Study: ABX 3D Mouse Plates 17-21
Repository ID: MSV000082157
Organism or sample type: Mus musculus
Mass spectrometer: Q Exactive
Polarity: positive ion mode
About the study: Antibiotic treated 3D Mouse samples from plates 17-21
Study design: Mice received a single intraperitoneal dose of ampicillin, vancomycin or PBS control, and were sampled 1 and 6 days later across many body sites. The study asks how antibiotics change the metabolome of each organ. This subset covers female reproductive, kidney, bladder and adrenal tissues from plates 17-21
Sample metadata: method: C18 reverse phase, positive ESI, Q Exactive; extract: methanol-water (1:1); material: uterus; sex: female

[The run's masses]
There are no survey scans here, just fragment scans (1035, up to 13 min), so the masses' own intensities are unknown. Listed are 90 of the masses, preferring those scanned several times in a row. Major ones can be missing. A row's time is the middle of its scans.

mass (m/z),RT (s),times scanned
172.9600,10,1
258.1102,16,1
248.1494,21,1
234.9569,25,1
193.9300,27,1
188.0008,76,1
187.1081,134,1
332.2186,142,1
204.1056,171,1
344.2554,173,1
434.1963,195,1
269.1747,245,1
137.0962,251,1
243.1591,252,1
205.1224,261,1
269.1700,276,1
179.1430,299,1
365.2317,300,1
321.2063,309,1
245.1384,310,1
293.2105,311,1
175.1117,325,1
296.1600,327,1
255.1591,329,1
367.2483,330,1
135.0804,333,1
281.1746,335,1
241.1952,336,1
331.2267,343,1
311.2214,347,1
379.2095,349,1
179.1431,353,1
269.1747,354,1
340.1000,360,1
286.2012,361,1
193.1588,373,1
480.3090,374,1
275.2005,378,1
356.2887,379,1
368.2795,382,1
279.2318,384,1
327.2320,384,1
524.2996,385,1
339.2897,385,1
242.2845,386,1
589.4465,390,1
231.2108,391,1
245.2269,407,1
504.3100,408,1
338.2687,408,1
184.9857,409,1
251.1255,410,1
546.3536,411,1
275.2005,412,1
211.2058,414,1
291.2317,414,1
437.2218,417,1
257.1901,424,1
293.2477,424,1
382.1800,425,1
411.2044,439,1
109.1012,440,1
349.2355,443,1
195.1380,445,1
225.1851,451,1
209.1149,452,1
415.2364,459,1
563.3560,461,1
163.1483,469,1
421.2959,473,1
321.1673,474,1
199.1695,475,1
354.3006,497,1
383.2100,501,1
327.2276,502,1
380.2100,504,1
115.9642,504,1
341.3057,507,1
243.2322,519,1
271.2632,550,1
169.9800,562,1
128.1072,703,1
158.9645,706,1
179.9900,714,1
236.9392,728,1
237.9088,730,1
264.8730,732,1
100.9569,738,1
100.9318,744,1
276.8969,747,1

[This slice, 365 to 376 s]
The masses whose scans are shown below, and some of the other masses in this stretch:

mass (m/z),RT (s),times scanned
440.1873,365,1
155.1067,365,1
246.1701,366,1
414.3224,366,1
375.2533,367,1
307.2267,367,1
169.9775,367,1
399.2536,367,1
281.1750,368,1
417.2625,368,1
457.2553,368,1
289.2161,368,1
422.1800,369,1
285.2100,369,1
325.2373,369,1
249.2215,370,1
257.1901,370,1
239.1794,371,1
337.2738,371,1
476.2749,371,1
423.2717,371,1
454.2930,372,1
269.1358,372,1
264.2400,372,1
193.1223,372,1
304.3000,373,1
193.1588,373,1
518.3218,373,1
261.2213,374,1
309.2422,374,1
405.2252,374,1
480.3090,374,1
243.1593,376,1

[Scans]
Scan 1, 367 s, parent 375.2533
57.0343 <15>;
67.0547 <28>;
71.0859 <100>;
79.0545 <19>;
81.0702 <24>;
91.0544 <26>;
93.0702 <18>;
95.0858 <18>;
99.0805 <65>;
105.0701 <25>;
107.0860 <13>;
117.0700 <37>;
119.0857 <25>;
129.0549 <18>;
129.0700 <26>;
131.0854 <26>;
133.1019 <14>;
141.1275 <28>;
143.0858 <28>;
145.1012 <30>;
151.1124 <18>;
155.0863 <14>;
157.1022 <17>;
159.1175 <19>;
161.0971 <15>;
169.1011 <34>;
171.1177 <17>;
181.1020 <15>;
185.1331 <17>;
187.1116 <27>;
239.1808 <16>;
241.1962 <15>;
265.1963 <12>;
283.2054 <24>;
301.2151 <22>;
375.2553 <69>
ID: Composition C23H35O4+; not identified further.
Assigned peaks:
375.2553 = precursor
283.2054 = C20H27O+
265.1963 = C20H25+
241.1962 = C18H25+
187.1116 = C13H15O+
185.1331 = C14H17+
181.1020 = C14H13+
171.1177 = C13H15+
169.1011 = C13H13+
161.0971 = C11H13O+
159.1175 = C12H15+
157.1022 = C12H13+
155.0863 = C12H11+
151.1124 = C10H15O+
145.1012 = C11H13+
143.0858 = C11H11+
141.1275 = C9H17O+
133.1019 = C10H13+
131.0854 = C10H11+
129.0700 = C10H9+
129.0549 = C6H9O3+
119.0857 = C9H11+
117.0700 = C9H9+
107.0860 = C8H11+
105.0701 = C8H9+
99.0805 = C6H11O+
95.0858 = C7H11+
93.0702 = C7H9+
91.0544 = C7H7+
81.0702 = C6H9+
79.0545 = C6H7+
71.0859 = C5H11+
67.0547 = C5H7+
57.0343 = C3H5O+

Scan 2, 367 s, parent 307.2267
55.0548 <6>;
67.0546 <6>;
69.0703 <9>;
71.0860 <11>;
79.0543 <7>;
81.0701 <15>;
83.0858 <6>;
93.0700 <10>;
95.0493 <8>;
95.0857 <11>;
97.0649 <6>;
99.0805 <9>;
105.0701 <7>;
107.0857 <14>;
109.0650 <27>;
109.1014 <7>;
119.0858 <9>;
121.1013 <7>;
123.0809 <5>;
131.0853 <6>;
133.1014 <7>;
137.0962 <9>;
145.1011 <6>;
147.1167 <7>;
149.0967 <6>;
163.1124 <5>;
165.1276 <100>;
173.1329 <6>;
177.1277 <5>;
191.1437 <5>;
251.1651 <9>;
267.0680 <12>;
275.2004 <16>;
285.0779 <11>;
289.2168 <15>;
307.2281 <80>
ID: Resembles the [M+H-H2O]+ spectrum of FA 18:3;O2 (m/z 293.2111); the precursor differs by +CH2. That gives C19H31O3+. The scaffold is a hypothesis.
Assigned peaks:
307.2281 = precursor
289.2168 = C19H29O2+
275.2004 = C18H27O2+
191.1437 = C13H19O+
177.1277 = C12H17O+
173.1329 = C13H17+
165.1276 = C11H17O+
163.1124 = C11H15O+
149.0967 = C10H13O+
147.1167 = C11H15+
145.1011 = C11H13+
137.0962 = C9H13O+
133.1014 = C10H13+
131.0853 = C10H11+
123.0809 = C8H11O+
121.1013 = C9H13+
119.0858 = C9H11+
109.1014 = C8H13+
109.0650 = C7H9O+
107.0857 = C8H11+
105.0701 = C8H9+
99.0805 = C6H11O+
97.0649 = C6H9O+
95.0857 = C7H11+
95.0493 = C6H7O+
93.0700 = C7H9+
83.0858 = C6H11+
81.0701 = C6H9+
79.0543 = C6H7+
71.0860 = C5H11+
69.0703 = C5H9+
67.0546 = C5H7+
55.0548 = C4H7+

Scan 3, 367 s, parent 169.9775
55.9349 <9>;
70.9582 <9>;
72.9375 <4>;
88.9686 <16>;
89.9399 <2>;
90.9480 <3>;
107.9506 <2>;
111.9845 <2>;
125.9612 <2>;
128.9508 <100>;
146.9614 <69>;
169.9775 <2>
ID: Likely inorganic or metal-containing ion.

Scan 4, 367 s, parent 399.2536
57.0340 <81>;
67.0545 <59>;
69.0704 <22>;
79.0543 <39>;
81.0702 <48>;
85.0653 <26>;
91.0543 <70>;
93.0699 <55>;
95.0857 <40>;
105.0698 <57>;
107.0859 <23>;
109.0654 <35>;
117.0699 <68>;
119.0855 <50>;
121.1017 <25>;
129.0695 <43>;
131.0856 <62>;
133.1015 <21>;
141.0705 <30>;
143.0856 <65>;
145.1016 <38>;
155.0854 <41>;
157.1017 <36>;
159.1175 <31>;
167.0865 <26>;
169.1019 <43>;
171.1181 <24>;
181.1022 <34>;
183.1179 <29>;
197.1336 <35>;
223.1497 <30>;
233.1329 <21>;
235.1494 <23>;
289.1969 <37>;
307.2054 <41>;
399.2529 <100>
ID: Composition C25H35O4+; not identified further.
Assigned peaks:
399.2529 = precursor
307.2054 = C22H27O+
235.1494 = C18H19+
197.1336 = C15H17+
183.1179 = C14H15+
181.1022 = C14H13+
169.1019 = C13H13+
167.0865 = C13H11+
159.1175 = C12H15+
157.1017 = C12H13+
155.0854 = C12H11+
145.1016 = C11H13+
143.0856 = C11H11+
141.0705 = C11H9+
133.1015 = C10H13+
131.0856 = C10H11+
129.0695 = C10H9+
121.1017 = C9H13+
119.0855 = C9H11+
117.0699 = C9H9+
109.0654 = C7H9O+
107.0859 = C8H11+
105.0698 = C8H9+
95.0857 = C7H11+
93.0699 = C7H9+
91.0543 = C7H7+
85.0653 = C5H9O+
81.0702 = C6H9+
79.0543 = C6H7+
69.0704 = C5H9+
67.0545 = C5H7+
57.0340 = C3H5O+

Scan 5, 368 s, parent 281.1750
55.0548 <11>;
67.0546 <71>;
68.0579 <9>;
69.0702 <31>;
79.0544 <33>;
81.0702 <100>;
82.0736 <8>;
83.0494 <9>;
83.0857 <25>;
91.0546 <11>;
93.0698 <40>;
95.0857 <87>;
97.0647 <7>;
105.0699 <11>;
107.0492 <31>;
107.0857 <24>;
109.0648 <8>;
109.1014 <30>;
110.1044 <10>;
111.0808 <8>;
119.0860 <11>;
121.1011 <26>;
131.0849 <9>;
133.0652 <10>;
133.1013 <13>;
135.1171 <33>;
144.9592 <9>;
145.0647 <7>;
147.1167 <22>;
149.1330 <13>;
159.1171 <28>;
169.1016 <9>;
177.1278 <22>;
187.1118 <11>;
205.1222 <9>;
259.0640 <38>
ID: Composition C16H25O4+; not identified further.
Assigned peaks:
205.1222 = C13H17O2+
187.1118 = C13H15O+
177.1278 = C12H17O+
169.1016 = C13H13+
159.1171 = C12H15+
149.1330 = C11H17+
147.1167 = C11H15+
145.0647 = C10H9O+
135.1171 = C10H15+
133.1013 = C10H13+
133.0652 = C9H9O+
131.0849 = C10H11+
121.1011 = C9H13+
119.0860 = C9H11+
111.0808 = C7H11O+
109.1014 = C8H13+
109.0648 = C7H9O+
107.0857 = C8H11+
107.0492 = C7H7O+
105.0699 = C8H9+
97.0647 = C6H9O+
95.0857 = C7H11+
93.0698 = C7H9+
91.0546 = C7H7+
83.0857 = C6H11+
83.0494 = C5H7O+
81.0702 = C6H9+
79.0544 = C6H7+
69.0702 = C5H9+
67.0546 = C5H7+
55.0548 = C4H7+
Possible structures for C16H24O4 [M+H]+ (probability):
14% CC1CCCC=CC2CC(O)CC2C(O)C=CC(=O)O1
3% C#CCCCCCCCCC1C(=O)OC(C)(C)OC1=O (in silico)
83% none of these

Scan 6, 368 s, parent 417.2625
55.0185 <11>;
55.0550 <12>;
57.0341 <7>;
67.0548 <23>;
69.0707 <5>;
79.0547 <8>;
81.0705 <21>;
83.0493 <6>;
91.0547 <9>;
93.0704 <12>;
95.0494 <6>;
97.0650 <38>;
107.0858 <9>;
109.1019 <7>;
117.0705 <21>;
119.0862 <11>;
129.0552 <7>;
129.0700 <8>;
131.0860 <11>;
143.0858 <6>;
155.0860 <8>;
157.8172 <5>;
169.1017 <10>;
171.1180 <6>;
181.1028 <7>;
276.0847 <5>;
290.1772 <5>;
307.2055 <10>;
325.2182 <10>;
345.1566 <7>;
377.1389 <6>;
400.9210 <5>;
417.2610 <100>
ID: Tentative composition C23H38NaO5+. A better scan would help confirm this.
Assigned peaks:
417.2610 = precursor
307.2055 = C22H27O+
169.1017 = C13H13+
155.0860 = C12H11+
143.0858 = C11H11+
131.0860 = C10H11+
129.0700 = C10H9+
129.0552 = C6H9O3+
119.0862 = C9H11+
117.0705 = C9H9+
109.1019 = C8H13+
107.0858 = C8H11+
97.0650 = C6H9O+
95.0494 = C6H7O+
93.0704 = C7H9+
91.0547 = C7H7+
83.0493 = C5H7O+
81.0705 = C6H9+
79.0547 = C6H7+
69.0707 = C5H9+
67.0548 = C5H7+
57.0341 = C3H5O+
55.0550 = C4H7+
55.0185 = C3H3O+
Possible structures for C23H38O5 [M+Na]+ (probability):
15% Gemeprost, CCCCC(C)(C)C(O)C=CC1C(O)CC(=O)C1CCCCC=CC(=O)OC
85% none of these

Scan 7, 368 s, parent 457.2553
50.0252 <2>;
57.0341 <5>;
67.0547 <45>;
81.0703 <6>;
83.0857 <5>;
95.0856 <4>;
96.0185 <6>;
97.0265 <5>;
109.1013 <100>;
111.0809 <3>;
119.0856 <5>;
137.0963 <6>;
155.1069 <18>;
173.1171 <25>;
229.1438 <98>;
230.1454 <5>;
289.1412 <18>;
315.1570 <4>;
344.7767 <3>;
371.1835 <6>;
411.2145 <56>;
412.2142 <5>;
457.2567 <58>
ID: Neutral losses: C2H6O to 411.2145. Low-mass fragments fit 173.1171 C9H17O3+, 155.1069 C9H15O2+, 137.0963 C9H13O+, 119.0856 C9H11+, 109.1013 C8H13+, 83.0857 C6H11+, 81.0703 C6H9+, 67.0547 C5H7+. Ranked ion formulas (unconfirmed): C20H42O9P+ 0.25; C25H38NaO6+ 0.11.

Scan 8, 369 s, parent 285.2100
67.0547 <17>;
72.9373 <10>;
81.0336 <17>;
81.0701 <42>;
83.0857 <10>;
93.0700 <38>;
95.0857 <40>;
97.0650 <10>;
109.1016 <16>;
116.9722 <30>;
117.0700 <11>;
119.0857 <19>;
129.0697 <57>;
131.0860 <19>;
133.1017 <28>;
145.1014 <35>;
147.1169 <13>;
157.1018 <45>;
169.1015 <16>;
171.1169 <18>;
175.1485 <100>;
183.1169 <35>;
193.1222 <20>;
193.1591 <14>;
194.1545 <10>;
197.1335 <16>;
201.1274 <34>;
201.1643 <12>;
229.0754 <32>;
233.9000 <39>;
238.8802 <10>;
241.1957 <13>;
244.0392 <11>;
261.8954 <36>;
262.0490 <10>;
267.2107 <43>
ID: Low-mass fragments fit 109.1016 C8H13+, 95.0857 C7H11+, 93.0700 C7H9+, 83.0857 C6H11+, 81.0701 C6H9+, 81.0336 C5H5O+, 67.0547 C5H7+.

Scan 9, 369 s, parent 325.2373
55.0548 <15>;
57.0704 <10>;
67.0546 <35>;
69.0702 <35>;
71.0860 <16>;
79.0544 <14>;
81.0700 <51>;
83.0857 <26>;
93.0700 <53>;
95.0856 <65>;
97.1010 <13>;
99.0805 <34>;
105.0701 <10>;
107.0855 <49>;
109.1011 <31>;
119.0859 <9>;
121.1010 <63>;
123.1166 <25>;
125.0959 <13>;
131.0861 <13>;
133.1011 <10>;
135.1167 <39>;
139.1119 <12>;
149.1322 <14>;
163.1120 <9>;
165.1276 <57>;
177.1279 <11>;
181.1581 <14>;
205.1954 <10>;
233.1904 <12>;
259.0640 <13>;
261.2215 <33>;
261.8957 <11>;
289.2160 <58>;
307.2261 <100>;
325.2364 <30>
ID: Level 3: related to the [M+H-H2O]+ ion of 8-hydroxy-8-(3-octyloxiran-2-yl)octanoic acid, CCCCCCCCC1OC1C(O)CCCCCCC(=O)O, with +CO (+27.9949 Da). That gives C19H33O4+. The formula is firmer than the structure.
Assigned peaks:
325.2364 = precursor
307.2261 = C19H31O3+
289.2160 = C19H29O2+
261.2215 = C18H29O+
177.1279 = C12H17O+
165.1276 = C11H17O+
163.1120 = C11H15O+
149.1322 = C11H17+
135.1167 = C10H15+
131.0861 = C10H11+
125.0959 = C8H13O+
123.1166 = C9H15+
121.1010 = C9H13+
119.0859 = C9H11+
109.1011 = C8H13+
107.0855 = C8H11+
105.0701 = C8H9+
99.0805 = C6H11O+
97.1010 = C7H13+
95.0856 = C7H11+
93.0700 = C7H9+
83.0857 = C6H11+
81.0700 = C6H9+
79.0544 = C6H7+
71.0860 = C5H11+
69.0702 = C5H9+
67.0546 = C5H7+
57.0704 = C4H9+
55.0548 = C4H7+

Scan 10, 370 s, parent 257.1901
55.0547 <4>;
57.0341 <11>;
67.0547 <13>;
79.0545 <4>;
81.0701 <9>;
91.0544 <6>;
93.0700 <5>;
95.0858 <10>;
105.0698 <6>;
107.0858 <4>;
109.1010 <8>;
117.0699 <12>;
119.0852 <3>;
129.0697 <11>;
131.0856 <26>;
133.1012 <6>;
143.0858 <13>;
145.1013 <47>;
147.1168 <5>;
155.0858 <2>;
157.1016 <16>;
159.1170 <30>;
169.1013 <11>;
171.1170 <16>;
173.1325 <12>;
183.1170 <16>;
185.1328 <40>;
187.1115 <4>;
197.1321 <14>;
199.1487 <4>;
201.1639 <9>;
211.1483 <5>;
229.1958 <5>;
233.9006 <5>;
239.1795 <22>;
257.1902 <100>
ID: Composition C18H25O+; not identified further.
Assigned peaks:
257.1902 = precursor
239.1795 = C18H23+
229.1958 = C17H25+
211.1483 = C16H19+
201.1639 = C15H21+
199.1487 = C15H19+
197.1321 = C15H17+
187.1115 = C13H15O+
185.1328 = C14H17+
183.1170 = C14H15+
173.1325 = C13H17+
171.1170 = C13H15+
169.1013 = C13H13+
159.1170 = C12H15+
157.1016 = C12H13+
155.0858 = C12H11+
147.1168 = C11H15+
145.1013 = C11H13+
143.0858 = C11H11+
133.1012 = C10H13+
131.0856 = C10H11+
129.0697 = C10H9+
119.0852 = C9H11+
117.0699 = C9H9+
109.1010 = C8H13+
107.0858 = C8H11+
105.0698 = C8H9+
95.0858 = C7H11+
93.0700 = C7H9+
91.0544 = C7H7+
81.0701 = C6H9+
79.0545 = C6H7+
67.0547 = C5H7+
57.0341 = C3H5O+
55.0547 = C4H7+

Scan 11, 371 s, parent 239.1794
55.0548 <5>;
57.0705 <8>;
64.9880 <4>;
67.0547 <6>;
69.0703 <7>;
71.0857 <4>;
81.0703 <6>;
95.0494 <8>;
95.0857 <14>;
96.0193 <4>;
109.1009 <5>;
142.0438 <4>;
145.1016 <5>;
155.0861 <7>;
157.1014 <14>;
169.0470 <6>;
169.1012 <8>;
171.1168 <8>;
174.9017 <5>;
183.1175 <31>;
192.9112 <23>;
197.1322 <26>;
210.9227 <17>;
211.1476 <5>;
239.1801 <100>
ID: Composition C18H23+; not identified further.
Assigned peaks:
239.1801 = precursor
211.1476 = C16H19+
197.1322 = C15H17+
183.1175 = C14H15+
171.1168 = C13H15+
169.1012 = C13H13+
157.1014 = C12H13+
155.0861 = C12H11+
145.1016 = C11H13+
109.1009 = C8H13+
95.0857 = C7H11+
81.0703 = C6H9+
71.0857 = C5H11+
69.0703 = C5H9+
67.0547 = C5H7+
57.0705 = C4H9+
55.0548 = C4H7+
Possible structures for C18H24O [M+H-H2O]+ (probability):
18% CC12CCCC1c1ccc3c(c1CC2)CCC(O)C3
6% Cc1ccc2c(c1)C13CCCCC1(O)C(CCC3)C2
76% none of these

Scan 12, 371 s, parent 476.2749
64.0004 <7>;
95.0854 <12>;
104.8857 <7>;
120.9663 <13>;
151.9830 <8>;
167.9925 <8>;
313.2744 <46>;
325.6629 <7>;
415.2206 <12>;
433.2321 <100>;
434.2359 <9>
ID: Tentatively the lipid LPE 16:0 (C21H44NO7P, [M+Na]+).
Assigned peaks:
433.2321 = C19H39NaO7P+
313.2744 = C19H37O3+
95.0854 = C7H11+

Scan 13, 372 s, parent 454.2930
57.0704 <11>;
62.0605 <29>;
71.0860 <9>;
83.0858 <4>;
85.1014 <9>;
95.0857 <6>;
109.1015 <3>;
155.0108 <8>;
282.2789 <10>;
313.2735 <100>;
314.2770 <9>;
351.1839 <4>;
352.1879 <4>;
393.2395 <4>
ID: Appears at about the same time as scan 12, and the two masses fit one molecule, C21H44NO7P, as [M+Na]+ there and [M+H]+ here. [M+H]+ of LPE 16:0, C21H44NO7P (rule-based lipid annotation).
Assigned peaks:
352.1879 = C15H31NO6P+
313.2735 = C19H37O3+
282.2789 = C18H36NO+
155.0108 = C3H8O5P+
95.0857 = C7H11+
85.1014 = C6H13+
71.0860 = C5H11+
62.0605 = C2H8NO+
57.0704 = C4H9+

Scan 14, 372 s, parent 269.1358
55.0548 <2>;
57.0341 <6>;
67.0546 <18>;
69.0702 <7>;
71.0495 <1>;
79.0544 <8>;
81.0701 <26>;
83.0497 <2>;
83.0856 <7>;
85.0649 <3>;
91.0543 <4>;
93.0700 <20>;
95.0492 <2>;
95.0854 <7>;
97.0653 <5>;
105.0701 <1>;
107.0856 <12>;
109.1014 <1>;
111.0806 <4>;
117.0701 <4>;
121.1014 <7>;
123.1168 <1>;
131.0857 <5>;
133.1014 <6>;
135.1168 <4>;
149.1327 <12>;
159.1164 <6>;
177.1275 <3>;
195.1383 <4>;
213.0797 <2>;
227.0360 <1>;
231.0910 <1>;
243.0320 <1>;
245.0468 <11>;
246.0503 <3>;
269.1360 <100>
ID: Low-mass fragments fit 159.1164 C12H15+, 133.1014 C10H13+, 131.0857 C10H11+, 117.0701 C9H9+, 111.0806 C7H11O+, 109.1014 C8H13+, 107.0856 C8H11+, 97.0653 C6H9O+, 95.0854 C7H11+, 93.0700 C7H9+, 91.0543 C7H7+, 85.0649 C5H9O+, 83.0856 C6H11+, 83.0497 C5H7O+, 81.0701 C6H9+, 79.0544 C6H7+, 71.0495 C4H7O+, 69.0702 C5H9+, 67.0546 C5H7+, 57.0341 C3H5O+, 55.0548 C4H7+. Ranked ion formulas (unconfirmed): C18H21S+ 0.34; C12H22NaO5+ 0.09.

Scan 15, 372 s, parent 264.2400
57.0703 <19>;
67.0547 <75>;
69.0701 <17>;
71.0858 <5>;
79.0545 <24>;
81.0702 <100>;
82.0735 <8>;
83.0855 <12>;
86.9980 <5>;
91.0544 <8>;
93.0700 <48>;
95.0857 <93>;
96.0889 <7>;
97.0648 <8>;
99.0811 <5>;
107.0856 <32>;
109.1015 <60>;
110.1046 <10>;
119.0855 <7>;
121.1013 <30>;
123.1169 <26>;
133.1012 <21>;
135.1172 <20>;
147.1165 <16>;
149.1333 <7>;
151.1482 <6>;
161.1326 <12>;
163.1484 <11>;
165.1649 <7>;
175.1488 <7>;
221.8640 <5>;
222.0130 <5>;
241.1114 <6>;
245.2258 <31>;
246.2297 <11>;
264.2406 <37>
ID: Tentative composition C18H31O+. What was isolated is the M+1 isotope of that ion.

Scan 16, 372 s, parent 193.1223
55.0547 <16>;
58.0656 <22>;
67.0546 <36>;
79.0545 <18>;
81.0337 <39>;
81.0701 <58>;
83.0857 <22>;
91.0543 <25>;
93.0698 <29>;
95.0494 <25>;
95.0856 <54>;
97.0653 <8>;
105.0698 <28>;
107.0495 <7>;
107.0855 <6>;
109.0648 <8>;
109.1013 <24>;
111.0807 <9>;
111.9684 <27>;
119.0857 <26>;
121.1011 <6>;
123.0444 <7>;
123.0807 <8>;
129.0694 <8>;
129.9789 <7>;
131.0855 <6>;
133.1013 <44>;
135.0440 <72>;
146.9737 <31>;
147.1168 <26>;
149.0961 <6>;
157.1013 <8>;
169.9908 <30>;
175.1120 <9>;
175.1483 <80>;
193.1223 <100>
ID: Composition C12H17O2+; not identified further.
Assigned peaks:
193.1223 = precursor
175.1120 = C12H15O+
157.1013 = C12H13+
149.0961 = C10H13O+
147.1168 = C11H15+
135.0440 = C8H7O2+
133.1013 = C10H13+
131.0855 = C10H11+
129.0694 = C10H9+
123.0807 = C8H11O+
123.0444 = C7H7O2+
121.1011 = C9H13+
119.0857 = C9H11+
111.0807 = C7H11O+
109.1013 = C8H13+
109.0648 = C7H9O+
107.0855 = C8H11+
107.0495 = C7H7O+
105.0698 = C8H9+
97.0653 = C6H9O+
95.0856 = C7H11+
95.0494 = C6H7O+
93.0698 = C7H9+
91.0543 = C7H7+
83.0857 = C6H11+
81.0701 = C6H9+
81.0337 = C5H5O+
79.0545 = C6H7+
67.0546 = C5H7+
55.0547 = C4H7+

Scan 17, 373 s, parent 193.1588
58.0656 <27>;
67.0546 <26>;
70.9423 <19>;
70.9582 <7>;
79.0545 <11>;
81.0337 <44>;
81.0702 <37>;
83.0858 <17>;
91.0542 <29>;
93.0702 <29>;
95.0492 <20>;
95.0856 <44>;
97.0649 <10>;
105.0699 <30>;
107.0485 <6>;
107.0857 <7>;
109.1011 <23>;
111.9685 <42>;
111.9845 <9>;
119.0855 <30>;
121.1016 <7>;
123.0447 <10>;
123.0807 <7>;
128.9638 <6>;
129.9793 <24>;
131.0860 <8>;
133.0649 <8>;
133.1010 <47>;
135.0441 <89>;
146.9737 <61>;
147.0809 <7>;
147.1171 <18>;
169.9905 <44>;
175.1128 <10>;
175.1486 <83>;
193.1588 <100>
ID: Tentative composition C13H21O+.
Assigned peaks:
193.1588 = precursor
175.1486 = C13H19+
147.1171 = C11H15+
133.1010 = C10H13+
131.0860 = C10H11+
123.0807 = C8H11O+
121.1016 = C9H13+
119.0855 = C9H11+
109.1011 = C8H13+
107.0857 = C8H11+
107.0485 = C7H7O+
105.0699 = C8H9+
97.0649 = C6H9O+
95.0856 = C7H11+
95.0492 = C6H7O+
93.0702 = C7H9+
91.0542 = C7H7+
83.0858 = C6H11+
81.0702 = C6H9+
81.0337 = C5H5O+
79.0545 = C6H7+
67.0546 = C5H7+

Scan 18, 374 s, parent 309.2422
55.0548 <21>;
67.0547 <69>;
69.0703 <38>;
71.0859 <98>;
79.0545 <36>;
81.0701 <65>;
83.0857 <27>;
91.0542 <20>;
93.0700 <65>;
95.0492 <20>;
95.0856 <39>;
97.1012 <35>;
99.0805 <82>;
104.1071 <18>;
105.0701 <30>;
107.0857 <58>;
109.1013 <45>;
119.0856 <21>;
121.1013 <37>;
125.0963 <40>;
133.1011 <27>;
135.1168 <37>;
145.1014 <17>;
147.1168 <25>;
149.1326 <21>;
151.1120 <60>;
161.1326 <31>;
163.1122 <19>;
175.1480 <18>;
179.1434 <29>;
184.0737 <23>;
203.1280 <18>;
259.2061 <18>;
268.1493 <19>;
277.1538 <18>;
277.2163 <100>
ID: Tentatively the lipid FA 18:3;O methyl ester (C19H32O3, [M+H]+).
Assigned peaks:
277.2163 = C18H29O2+
259.2061 = C18H27O+
179.1434 = C12H19O+
175.1480 = C13H19+
163.1122 = C11H15O+
161.1326 = C12H17+
151.1120 = C10H15O+
149.1326 = C11H17+
147.1168 = C11H15+
145.1014 = C11H13+
135.1168 = C10H15+
133.1011 = C10H13+
125.0963 = C8H13O+
121.1013 = C9H13+
119.0856 = C9H11+
109.1013 = C8H13+
107.0857 = C8H11+
105.0701 = C8H9+
99.0805 = C6H11O+
97.1012 = C7H13+
95.0856 = C7H11+
95.0492 = C6H7O+
93.0700 = C7H9+
91.0542 = C7H7+
83.0857 = C6H11+
81.0701 = C6H9+
79.0545 = C6H7+
71.0859 = C5H11+
69.0703 = C5H9+
67.0547 = C5H7+
55.0548 = C4H7+

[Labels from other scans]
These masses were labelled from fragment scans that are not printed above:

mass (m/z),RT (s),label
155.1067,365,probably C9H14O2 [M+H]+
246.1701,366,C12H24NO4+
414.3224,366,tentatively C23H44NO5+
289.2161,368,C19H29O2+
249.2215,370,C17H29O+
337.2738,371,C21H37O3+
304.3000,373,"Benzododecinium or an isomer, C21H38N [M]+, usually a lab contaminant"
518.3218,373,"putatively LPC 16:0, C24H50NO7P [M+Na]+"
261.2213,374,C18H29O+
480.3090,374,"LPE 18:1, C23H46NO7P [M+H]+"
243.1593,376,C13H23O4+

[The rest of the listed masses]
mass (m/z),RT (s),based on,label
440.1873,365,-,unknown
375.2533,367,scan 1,C23H35O4+
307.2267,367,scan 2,C19H31O3+
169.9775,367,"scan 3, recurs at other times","probably an inorganic or metal-containing ion (perhaps background, or a peak's tail)"
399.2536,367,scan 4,C25H35O4+
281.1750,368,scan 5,C16H25O4+
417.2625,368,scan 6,tentatively C23H38NaO5+
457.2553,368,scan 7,unknown
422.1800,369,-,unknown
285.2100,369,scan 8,unknown
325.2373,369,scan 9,C19H33O4+
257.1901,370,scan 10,C18H25O+
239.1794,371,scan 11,C18H23+
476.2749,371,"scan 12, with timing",probably [M+Na]+ of the molecule that gives 454.2930 (LPE 16:0)
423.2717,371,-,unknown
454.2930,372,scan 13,"LPE 16:0, C21H44NO7P [M+H]+"
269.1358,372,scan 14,unknown
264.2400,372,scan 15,perhaps an isotope peak of C18H31O+
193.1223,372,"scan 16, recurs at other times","C12H17O2+ (perhaps background, or a peak's tail)"
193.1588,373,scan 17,tentatively C13H21O+
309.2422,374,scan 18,"tentatively FA 18:3;O methyl ester, C19H32O3 [M+H]+"
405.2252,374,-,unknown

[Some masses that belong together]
- At 372 s, 2 masses probably come from one molecule, LPE 16:0 (C21H44NO7P): 454.2930 [M+H]+ and 476.2749 [M+Na]+.